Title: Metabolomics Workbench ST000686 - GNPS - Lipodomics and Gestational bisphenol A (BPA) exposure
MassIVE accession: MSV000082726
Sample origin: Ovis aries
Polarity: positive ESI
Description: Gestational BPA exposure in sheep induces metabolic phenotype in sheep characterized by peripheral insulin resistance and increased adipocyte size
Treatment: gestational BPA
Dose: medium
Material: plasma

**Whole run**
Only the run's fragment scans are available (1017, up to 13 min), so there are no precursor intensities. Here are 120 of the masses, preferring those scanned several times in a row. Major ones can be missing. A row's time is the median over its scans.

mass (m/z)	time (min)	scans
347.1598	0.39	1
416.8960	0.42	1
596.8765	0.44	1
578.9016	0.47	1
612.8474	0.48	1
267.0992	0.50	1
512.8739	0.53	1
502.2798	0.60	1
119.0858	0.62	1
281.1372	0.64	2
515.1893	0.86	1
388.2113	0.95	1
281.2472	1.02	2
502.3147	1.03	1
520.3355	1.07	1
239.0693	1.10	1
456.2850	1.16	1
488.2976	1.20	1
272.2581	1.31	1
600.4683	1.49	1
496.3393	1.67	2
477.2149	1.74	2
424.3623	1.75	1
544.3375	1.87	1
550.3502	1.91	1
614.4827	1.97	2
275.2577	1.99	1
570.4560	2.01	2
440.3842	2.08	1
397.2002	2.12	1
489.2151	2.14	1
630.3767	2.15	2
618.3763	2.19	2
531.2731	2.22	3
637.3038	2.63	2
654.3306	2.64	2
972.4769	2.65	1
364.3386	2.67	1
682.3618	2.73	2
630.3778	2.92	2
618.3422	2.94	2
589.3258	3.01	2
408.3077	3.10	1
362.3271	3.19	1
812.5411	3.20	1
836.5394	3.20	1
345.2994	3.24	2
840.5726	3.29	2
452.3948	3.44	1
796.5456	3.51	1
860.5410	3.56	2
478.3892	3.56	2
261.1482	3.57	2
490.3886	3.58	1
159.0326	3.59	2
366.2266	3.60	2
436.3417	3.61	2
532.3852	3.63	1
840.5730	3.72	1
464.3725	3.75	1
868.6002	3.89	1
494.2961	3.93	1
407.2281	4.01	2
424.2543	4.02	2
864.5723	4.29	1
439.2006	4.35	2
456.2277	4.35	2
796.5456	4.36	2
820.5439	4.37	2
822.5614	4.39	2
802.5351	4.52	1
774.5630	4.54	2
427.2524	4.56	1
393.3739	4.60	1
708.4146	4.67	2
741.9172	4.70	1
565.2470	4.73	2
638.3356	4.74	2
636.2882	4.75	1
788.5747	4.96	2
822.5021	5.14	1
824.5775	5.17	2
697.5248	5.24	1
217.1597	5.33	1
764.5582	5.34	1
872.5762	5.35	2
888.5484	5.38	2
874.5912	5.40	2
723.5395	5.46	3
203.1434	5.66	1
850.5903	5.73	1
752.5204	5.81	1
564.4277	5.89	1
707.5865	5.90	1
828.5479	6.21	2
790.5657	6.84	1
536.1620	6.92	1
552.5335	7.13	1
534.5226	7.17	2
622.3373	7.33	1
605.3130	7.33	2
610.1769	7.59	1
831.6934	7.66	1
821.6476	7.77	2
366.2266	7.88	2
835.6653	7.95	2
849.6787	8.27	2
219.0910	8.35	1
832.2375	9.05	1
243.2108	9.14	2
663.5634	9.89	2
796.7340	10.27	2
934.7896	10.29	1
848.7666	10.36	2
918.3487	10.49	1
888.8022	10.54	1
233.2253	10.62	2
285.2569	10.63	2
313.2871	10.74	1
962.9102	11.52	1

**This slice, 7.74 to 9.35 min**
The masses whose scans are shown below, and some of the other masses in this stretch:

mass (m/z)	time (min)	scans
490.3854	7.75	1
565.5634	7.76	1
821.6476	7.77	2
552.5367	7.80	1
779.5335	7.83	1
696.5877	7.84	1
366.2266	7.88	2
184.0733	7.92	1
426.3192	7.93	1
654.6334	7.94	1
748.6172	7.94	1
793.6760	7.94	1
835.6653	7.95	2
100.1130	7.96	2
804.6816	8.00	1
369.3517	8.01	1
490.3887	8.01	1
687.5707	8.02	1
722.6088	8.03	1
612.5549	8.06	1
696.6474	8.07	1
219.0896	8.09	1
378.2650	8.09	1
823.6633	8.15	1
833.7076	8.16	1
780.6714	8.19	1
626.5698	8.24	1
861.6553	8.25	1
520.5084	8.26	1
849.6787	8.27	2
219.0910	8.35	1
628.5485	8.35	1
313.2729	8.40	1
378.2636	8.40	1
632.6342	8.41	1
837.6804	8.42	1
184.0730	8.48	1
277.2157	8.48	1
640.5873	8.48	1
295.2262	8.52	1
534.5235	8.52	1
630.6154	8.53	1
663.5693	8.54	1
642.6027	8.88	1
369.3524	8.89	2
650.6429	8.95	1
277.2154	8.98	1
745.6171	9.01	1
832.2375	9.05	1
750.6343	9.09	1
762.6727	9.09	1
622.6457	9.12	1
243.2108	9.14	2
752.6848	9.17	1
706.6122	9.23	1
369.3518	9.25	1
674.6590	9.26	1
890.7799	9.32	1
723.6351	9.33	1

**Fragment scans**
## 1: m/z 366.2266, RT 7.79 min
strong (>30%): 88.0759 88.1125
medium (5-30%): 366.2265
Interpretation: Formula candidates: C20H32NO5+, score 0.74. Assuming C20H32NO5+: assigned product ions: 88.1125 C5H14N+, 88.0759 C4H10NO+. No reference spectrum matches.

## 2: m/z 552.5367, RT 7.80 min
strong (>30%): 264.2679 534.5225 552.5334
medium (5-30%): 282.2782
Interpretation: C35H70NO3+; most likely C35H69NO3 as [M+H]+. No structure assigned. Likely class: Sphingolipids.
Peak formulas, by exact mass: 264.2679: C18H34N+; 282.2782: C18H36NO+; 534.5225: C35H68NO2+ loss of H2O; 552.5334: C35H70NO3+ (precursor)

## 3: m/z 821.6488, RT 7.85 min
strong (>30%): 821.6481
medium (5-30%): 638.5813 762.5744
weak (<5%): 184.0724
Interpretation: C46H91N2NaO6P+; most likely C46H91N2O6P as [M+Na]+. No structure assigned. Likely class: Sphingolipids.
Peak formulas, by exact mass: 762.5744: C43H82NNaO6P+ loss of C3H9N; 821.6481: C46H91N2NaO6P+ (precursor)

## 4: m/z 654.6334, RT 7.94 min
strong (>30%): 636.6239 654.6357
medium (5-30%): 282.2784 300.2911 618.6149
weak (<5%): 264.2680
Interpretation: C41H84NO4+; most likely C41H83NO4 as [M+H]+. No structure assigned. Likely class: Sphingolipids.
Peak formulas, by exact mass: 264.2680: C18H34N+; 282.2784: C18H36NO+; 618.6149: C41H80NO2+ loss of 2 H2O; 636.6239: C41H82NO3+ loss of H2O; 654.6357: C41H84NO4+ (precursor)

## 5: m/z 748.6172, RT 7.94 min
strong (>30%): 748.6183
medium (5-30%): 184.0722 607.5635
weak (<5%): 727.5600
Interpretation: Level 3: PC O-34:0 | C42H86NO7P | [M+H]+. Sum composition; the individual chains are not resolved.
Peak formulas, by exact mass: 184.0722: C5H15NO4P+; 607.5635: C39H75O4+; 748.6183: C42H87NO7P+ (precursor)

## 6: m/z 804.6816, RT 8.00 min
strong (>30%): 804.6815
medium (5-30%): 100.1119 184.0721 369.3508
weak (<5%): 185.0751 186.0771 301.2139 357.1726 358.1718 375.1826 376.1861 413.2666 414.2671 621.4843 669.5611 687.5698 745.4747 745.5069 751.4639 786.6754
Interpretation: Lipid: PC O-38:0 (C46H94NO7P, [M+H]+). Sum composition; the individual chains are not resolved.
Peak formulas, by exact mass: 100.1119: C6H14N+; 184.0721: C5H15NO4P+; 301.2139: C20H29O2+; 369.3508: C27H45+; 621.4843: C34H70O7P+ loss of C12H25N; 786.6754: C46H93NO6P+ loss of H2O; 804.6815: C46H95NO7P+ (precursor)

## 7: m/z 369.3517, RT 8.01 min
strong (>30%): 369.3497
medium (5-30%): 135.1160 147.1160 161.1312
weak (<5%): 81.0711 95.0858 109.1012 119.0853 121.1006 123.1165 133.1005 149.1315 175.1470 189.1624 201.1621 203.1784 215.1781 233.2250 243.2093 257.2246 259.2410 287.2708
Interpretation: The ion is C27H45+. Likely class: Steroids and steroid derivatives.
Peak formulas, by exact mass: 95.0858: C7H11+; 109.1012: C8H13+; 119.0853: C9H11+; 121.1006: C9H13+; 123.1165: C9H15+; 133.1005: C10H13+; 135.1160: C10H15+; 147.1160: C11H15+; 149.1315: C11H17+; 161.1312: C12H17+; 175.1470: C13H19+ loss of C14H26; 189.1624: C14H21+ loss of C13H24; 201.1621: C15H21+ loss of C12H24; 203.1784: C15H23+ loss of C12H22; 215.1781: C16H23+ loss of C11H22; 233.2250: C17H29+ loss of C10H16; 243.2093: C18H27+ loss of C9H18; 257.2246: C19H29+ loss of C8H16; 259.2410: C19H31+ loss of C8H14; 287.2708: C21H35+ loss of C6H10; 369.3497: C27H45+ (precursor)

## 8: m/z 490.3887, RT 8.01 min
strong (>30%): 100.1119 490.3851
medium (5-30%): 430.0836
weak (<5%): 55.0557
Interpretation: Best ion formula, uncertain: C30H52NO4+.
Peak formulas, by exact mass: 100.1119: C6H14N+; 490.3851: C30H52NO4+ (precursor)

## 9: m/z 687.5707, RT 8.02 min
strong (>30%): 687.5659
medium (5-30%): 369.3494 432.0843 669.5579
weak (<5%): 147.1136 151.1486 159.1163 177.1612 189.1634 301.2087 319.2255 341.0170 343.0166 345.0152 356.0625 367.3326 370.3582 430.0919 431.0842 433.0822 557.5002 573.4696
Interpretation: Tentatively the lipid CE 20:5;O (C47H74O3, [M+H]+).
Peak formulas, by exact mass: 151.1486: C11H19+; 159.1163: C12H15+; 189.1634: C14H21+; 319.2255: C20H31O3+; 367.3326: C27H43+; 369.3494: C27H45+; 669.5579: C47H73O2+ loss of H2O; 687.5659: C47H75O3+ (precursor)

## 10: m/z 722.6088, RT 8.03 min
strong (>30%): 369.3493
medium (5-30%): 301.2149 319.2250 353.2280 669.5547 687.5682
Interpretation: [M+NH4]+ of CE 20:4;O2, C47H76O4.
Peak formulas, by exact mass: 301.2149: C20H29O2+; 319.2250: C20H31O3+; 369.3493: C27H45+; 669.5547: C47H73O2+ loss of 2 H2O + NH3; 687.5682: C47H75O3+ loss of H2O + NH3

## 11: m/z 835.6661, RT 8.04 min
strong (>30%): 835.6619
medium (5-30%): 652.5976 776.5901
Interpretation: Probably SM 42:2;O2, C47H93N2O6P, as [M+Na]+.
Peak formulas, by exact mass: 776.5901: C44H84NNaO6P+ loss of C3H9N; 835.6619: C47H93N2NaO6P+ (precursor)

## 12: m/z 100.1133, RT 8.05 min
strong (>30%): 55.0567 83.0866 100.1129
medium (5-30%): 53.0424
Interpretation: Neutral losses: NH3 to 83.0866, C2H7N to 55.0567. No confident formula. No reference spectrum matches.

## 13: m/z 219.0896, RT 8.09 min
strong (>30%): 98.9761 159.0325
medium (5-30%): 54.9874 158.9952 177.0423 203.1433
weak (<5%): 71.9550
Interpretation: Likely metal adduct ion.

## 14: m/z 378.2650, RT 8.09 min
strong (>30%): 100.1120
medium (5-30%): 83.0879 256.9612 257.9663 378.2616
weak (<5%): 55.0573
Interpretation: C22H36NO4+; most likely C22H35NO4 as [M+H]+. No structure assigned. Likely class: Benzene and substituted derivatives.
Peak formulas, by exact mass: 100.1120: C6H14N+; 378.2616: C22H36NO4+ (precursor)

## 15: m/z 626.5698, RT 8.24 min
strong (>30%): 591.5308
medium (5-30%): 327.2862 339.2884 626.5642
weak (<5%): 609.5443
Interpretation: C38H76NO5+; most likely C38H72O5 as [M+NH4]+. No structure assigned. Likely class: Glycerolipids.
Peak formulas, by exact mass: 339.2884: C21H39O3+; 591.5308: C38H71O4+ loss of H2O + NH3; 609.5443: C38H73O5+ loss of NH3; 626.5642: C38H76NO5+ (precursor)

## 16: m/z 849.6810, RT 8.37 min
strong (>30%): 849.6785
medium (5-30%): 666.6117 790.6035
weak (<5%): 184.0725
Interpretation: [M+Na]+ of SM 43:2;O2, C48H95N2O6P.
Peak formulas, by exact mass: 790.6035: C45H86NNaO6P+ loss of C3H9N; 849.6785: C48H95N2NaO6P+ (precursor)

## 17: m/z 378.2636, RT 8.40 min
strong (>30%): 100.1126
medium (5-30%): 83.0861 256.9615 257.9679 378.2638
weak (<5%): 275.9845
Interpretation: C22H36NO4+; most likely C22H35NO4 as [M+H]+. No structure assigned. Likely class: Benzene and substituted derivatives.
Peak formulas, by exact mass: 83.0861: C6H11+; 100.1126: C6H14N+; 378.2638: C22H36NO4+ (precursor)

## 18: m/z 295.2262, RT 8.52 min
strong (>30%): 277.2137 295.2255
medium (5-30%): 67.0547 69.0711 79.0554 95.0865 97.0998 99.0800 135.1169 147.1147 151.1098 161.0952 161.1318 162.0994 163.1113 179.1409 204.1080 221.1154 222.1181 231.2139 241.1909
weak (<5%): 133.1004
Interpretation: C18H31O3+; most likely C18H30O3 as [M+H]+. No structure assigned. Likely class: Fatty Acyls. A better scan would help confirm this.
Peak formulas, by exact mass: 67.0547: C5H7+; 99.0800: C6H11O+ loss of C12H20O2; 133.1004: C10H13+ loss of C8H18O3; 135.1169: C10H15+ loss of C8H16O3; 161.0952: C11H13O+; 161.1318: C12H17+ loss of C6H14O3; 163.1113: C11H15O+ loss of C7H16O2; 277.2137: C18H29O2+ loss of H2O; 295.2255: C18H31O3+ (precursor)

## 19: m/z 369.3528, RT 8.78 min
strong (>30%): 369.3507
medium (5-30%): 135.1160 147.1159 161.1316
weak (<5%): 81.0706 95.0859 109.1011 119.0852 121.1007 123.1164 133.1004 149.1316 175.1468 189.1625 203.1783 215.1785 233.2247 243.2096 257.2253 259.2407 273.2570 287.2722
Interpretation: The ion is C27H45+. Likely class: Steroids and steroid derivatives.
Peak formulas, by exact mass: 81.0706: C6H9+; 95.0859: C7H11+; 109.1011: C8H13+; 119.0852: C9H11+; 121.1007: C9H13+; 123.1164: C9H15+; 133.1004: C10H13+; 135.1160: C10H15+; 147.1159: C11H15+; 149.1316: C11H17+; 161.1316: C12H17+; 175.1468: C13H19+ loss of C14H26; 189.1625: C14H21+ loss of C13H24; 203.1783: C15H23+ loss of C12H22; 215.1785: C16H23+ loss of C11H22; 233.2247: C17H29+ loss of C10H16; 243.2096: C18H27+ loss of C9H18; 257.2253: C19H29+ loss of C8H16; 259.2407: C19H31+ loss of C8H14; 273.2570: C20H33+ loss of C7H12; 287.2722: C21H35+ loss of C6H10; 369.3507: C27H45+ (precursor)

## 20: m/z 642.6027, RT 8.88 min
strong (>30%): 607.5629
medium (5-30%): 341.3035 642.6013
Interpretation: Fragments are those of a diacylglycerol. Mass fits DG 18:0_18:0, C39H76O5, as [M+NH4]+.
Peak formulas, by exact mass: 341.3035: C21H41O3+; 607.5629: C39H75O4+ loss of H2O + NH3; 642.6013: C39H80NO5+ (precursor)

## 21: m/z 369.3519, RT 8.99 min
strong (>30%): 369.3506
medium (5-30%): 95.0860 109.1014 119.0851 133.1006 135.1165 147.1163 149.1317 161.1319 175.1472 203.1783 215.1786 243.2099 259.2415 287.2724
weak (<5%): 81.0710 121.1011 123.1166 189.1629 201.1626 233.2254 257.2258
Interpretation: The ion is C27H45+. Likely class: Steroids and steroid derivatives.
Peak formulas, by exact mass: 95.0860: C7H11+; 109.1014: C8H13+; 119.0851: C9H11+; 121.1011: C9H13+; 123.1166: C9H15+; 133.1006: C10H13+; 135.1165: C10H15+; 147.1163: C11H15+; 149.1317: C11H17+; 161.1319: C12H17+; 175.1472: C13H19+ loss of C14H26; 189.1629: C14H21+ loss of C13H24; 201.1626: C15H21+ loss of C12H24; 203.1783: C15H23+ loss of C12H22; 215.1786: C16H23+ loss of C11H22; 233.2254: C17H29+ loss of C10H16; 243.2099: C18H27+ loss of C9H18; 257.2258: C19H29+ loss of C8H16; 259.2415: C19H31+ loss of C8H14; 287.2724: C21H35+ loss of C6H10; 369.3506: C27H45+ (precursor)

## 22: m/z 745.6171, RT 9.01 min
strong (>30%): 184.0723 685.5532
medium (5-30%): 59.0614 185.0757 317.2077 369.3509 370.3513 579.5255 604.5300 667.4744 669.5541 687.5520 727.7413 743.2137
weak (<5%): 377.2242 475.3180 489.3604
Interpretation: Probably SM 37:1;O2, C42H85N2O6P, as [M+H]+.
Peak formulas, by exact mass: 184.0723: C5H15NO4P+; 369.3509: C27H45+; 475.3180: C25H48O6P+; 669.5541: C40H78O5P+ loss of C2H8N2O; 685.5532: C40H78O6P+ loss of C2H8N2

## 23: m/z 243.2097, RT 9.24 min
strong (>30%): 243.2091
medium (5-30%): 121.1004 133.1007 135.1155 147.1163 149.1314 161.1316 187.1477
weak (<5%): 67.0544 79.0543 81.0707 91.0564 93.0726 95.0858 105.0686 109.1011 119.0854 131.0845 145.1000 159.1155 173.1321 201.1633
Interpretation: The ion is C18H27+.
Peak formulas, by exact mass: 67.0544: C5H7+ loss of C13H20; 79.0543: C6H7+ loss of C12H20; 81.0707: C6H9+ loss of C12H18; 95.0858: C7H11+ loss of C11H16; 105.0686: C8H9+ loss of C10H18; 109.1011: C8H13+ loss of C10H14; 119.0854: C9H11+ loss of C9H16; 121.1004: C9H13+ loss of C9H14; 131.0845: C10H11+ loss of C8H16; 133.1007: C10H13+ loss of C8H14; 135.1155: C10H15+ loss of C8H12; 145.1000: C11H13+ loss of C7H14; 147.1163: C11H15+ loss of C7H12; 149.1314: C11H17+ loss of C7H10; 159.1155: C12H15+ loss of C6H12; 161.1316: C12H17+ loss of C6H10; 173.1321: C13H17+ loss of C5H10; 187.1477: C14H19+ loss of C4H8; 201.1633: C15H21+ loss of C3H6; 243.2091: C18H27+ (precursor)

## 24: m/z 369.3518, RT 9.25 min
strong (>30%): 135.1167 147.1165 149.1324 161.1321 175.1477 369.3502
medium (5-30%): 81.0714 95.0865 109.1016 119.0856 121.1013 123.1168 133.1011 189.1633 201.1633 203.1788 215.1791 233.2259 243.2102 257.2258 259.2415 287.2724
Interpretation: The ion is C27H45+. Likely class: Steroids and steroid derivatives.
Peak formulas, by exact mass: 109.1016: C8H13+; 119.0856: C9H11+; 121.1013: C9H13+; 123.1168: C9H15+; 133.1011: C10H13+; 135.1167: C10H15+; 147.1165: C11H15+; 149.1324: C11H17+; 161.1321: C12H17+; 175.1477: C13H19+ loss of C14H26; 189.1633: C14H21+ loss of C13H24; 201.1633: C15H21+ loss of C12H24; 203.1788: C15H23+ loss of C12H22; 215.1791: C16H23+ loss of C11H22; 233.2259: C17H29+ loss of C10H16; 243.2102: C18H27+ loss of C9H18; 257.2258: C19H29+ loss of C8H16; 259.2415: C19H31+ loss of C8H14; 287.2724: C21H35+ loss of C6H10; 369.3502: C27H45+ (precursor)

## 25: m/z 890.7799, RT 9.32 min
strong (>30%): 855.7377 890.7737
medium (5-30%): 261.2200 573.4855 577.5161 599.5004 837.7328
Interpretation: C55H104NO7+; most likely C55H100O7 as [M+NH4]+. No structure assigned. Likely class: Glycerolipids.
Peak formulas, by exact mass: 261.2200: C18H29O+; 573.4855: C37H65O4+; 577.5161: C37H69O4+; 837.7328: C55H97O5+ loss of 2 H2O + NH3; 855.7377: C55H99O6+ loss of H2O + NH3; 890.7737: C55H104NO7+ (precursor)

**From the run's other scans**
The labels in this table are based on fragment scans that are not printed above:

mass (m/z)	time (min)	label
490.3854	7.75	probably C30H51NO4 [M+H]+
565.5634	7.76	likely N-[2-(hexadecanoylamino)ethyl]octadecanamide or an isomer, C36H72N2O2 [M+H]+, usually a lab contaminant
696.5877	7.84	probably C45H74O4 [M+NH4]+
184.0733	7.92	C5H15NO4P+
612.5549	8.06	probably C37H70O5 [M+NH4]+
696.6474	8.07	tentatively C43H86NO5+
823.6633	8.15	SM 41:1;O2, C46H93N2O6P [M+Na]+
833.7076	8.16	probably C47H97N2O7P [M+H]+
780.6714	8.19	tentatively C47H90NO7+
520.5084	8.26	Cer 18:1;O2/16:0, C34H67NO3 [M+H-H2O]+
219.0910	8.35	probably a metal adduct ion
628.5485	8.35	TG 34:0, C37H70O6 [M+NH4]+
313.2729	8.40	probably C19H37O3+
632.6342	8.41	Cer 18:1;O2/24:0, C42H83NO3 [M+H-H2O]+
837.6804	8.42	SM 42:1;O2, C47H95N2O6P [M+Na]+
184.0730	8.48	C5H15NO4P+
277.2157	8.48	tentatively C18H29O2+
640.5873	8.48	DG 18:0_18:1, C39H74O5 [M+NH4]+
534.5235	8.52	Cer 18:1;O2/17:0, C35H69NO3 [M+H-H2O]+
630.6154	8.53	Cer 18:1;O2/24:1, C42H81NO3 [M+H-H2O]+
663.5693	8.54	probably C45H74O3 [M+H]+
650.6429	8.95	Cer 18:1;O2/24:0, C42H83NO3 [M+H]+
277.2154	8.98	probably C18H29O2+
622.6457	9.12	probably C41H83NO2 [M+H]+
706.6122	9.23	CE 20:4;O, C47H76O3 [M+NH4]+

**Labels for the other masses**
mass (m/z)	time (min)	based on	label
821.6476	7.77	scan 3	probably C46H91N2O6P [M+Na]+
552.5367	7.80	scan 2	probably C35H69NO3 [M+H]+
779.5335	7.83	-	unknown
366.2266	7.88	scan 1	unknown
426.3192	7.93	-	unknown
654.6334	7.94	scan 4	probably C41H83NO4 [M+H]+
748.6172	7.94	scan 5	PC O-34:0, C42H86NO7P [M+H]+
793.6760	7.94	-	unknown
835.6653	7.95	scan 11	likely SM 42:2;O2, C47H93N2O6P [M+Na]+
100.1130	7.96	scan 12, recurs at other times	unknown (perhaps background, or a peak's tail)
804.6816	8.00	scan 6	PC O-38:0, C46H94NO7P [M+H]+
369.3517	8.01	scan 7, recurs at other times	C27H45+ (perhaps background, or a peak's tail)
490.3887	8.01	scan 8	tentatively C30H52NO4+
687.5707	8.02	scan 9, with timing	tentatively CE 20:5;O, C47H74O3 [M+H]+, though it may just be [M+H-H2O]+ of the molecule that gives 722.6088 (CE 20:4;O2)
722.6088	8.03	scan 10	CE 20:4;O2, C47H76O4 [M+NH4]+
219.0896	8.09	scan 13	probably a metal adduct ion
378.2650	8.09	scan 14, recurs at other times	probably C22H35NO4 [M+H]+ (perhaps background, or a peak's tail)
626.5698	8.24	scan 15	probably C38H72O5 [M+NH4]+
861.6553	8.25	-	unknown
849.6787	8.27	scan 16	SM 43:2;O2, C48H95N2O6P [M+Na]+
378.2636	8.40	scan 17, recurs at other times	probably C22H35NO4 [M+H]+ (perhaps background, or a peak's tail)
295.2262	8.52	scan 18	probably C18H30O3 [M+H]+
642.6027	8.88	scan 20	DG 18:0_18:0, C39H76O5 [M+NH4]+
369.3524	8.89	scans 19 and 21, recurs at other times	C27H45+ (perhaps background, or a peak's tail)
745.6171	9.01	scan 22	likely SM 37:1;O2, C42H85N2O6P [M+H]+
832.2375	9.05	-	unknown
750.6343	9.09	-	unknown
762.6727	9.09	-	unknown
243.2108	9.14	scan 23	C18H27+
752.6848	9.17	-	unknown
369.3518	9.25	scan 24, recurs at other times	C27H45+ (perhaps background, or a peak's tail)
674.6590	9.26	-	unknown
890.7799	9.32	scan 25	probably C55H100O7 [M+NH4]+
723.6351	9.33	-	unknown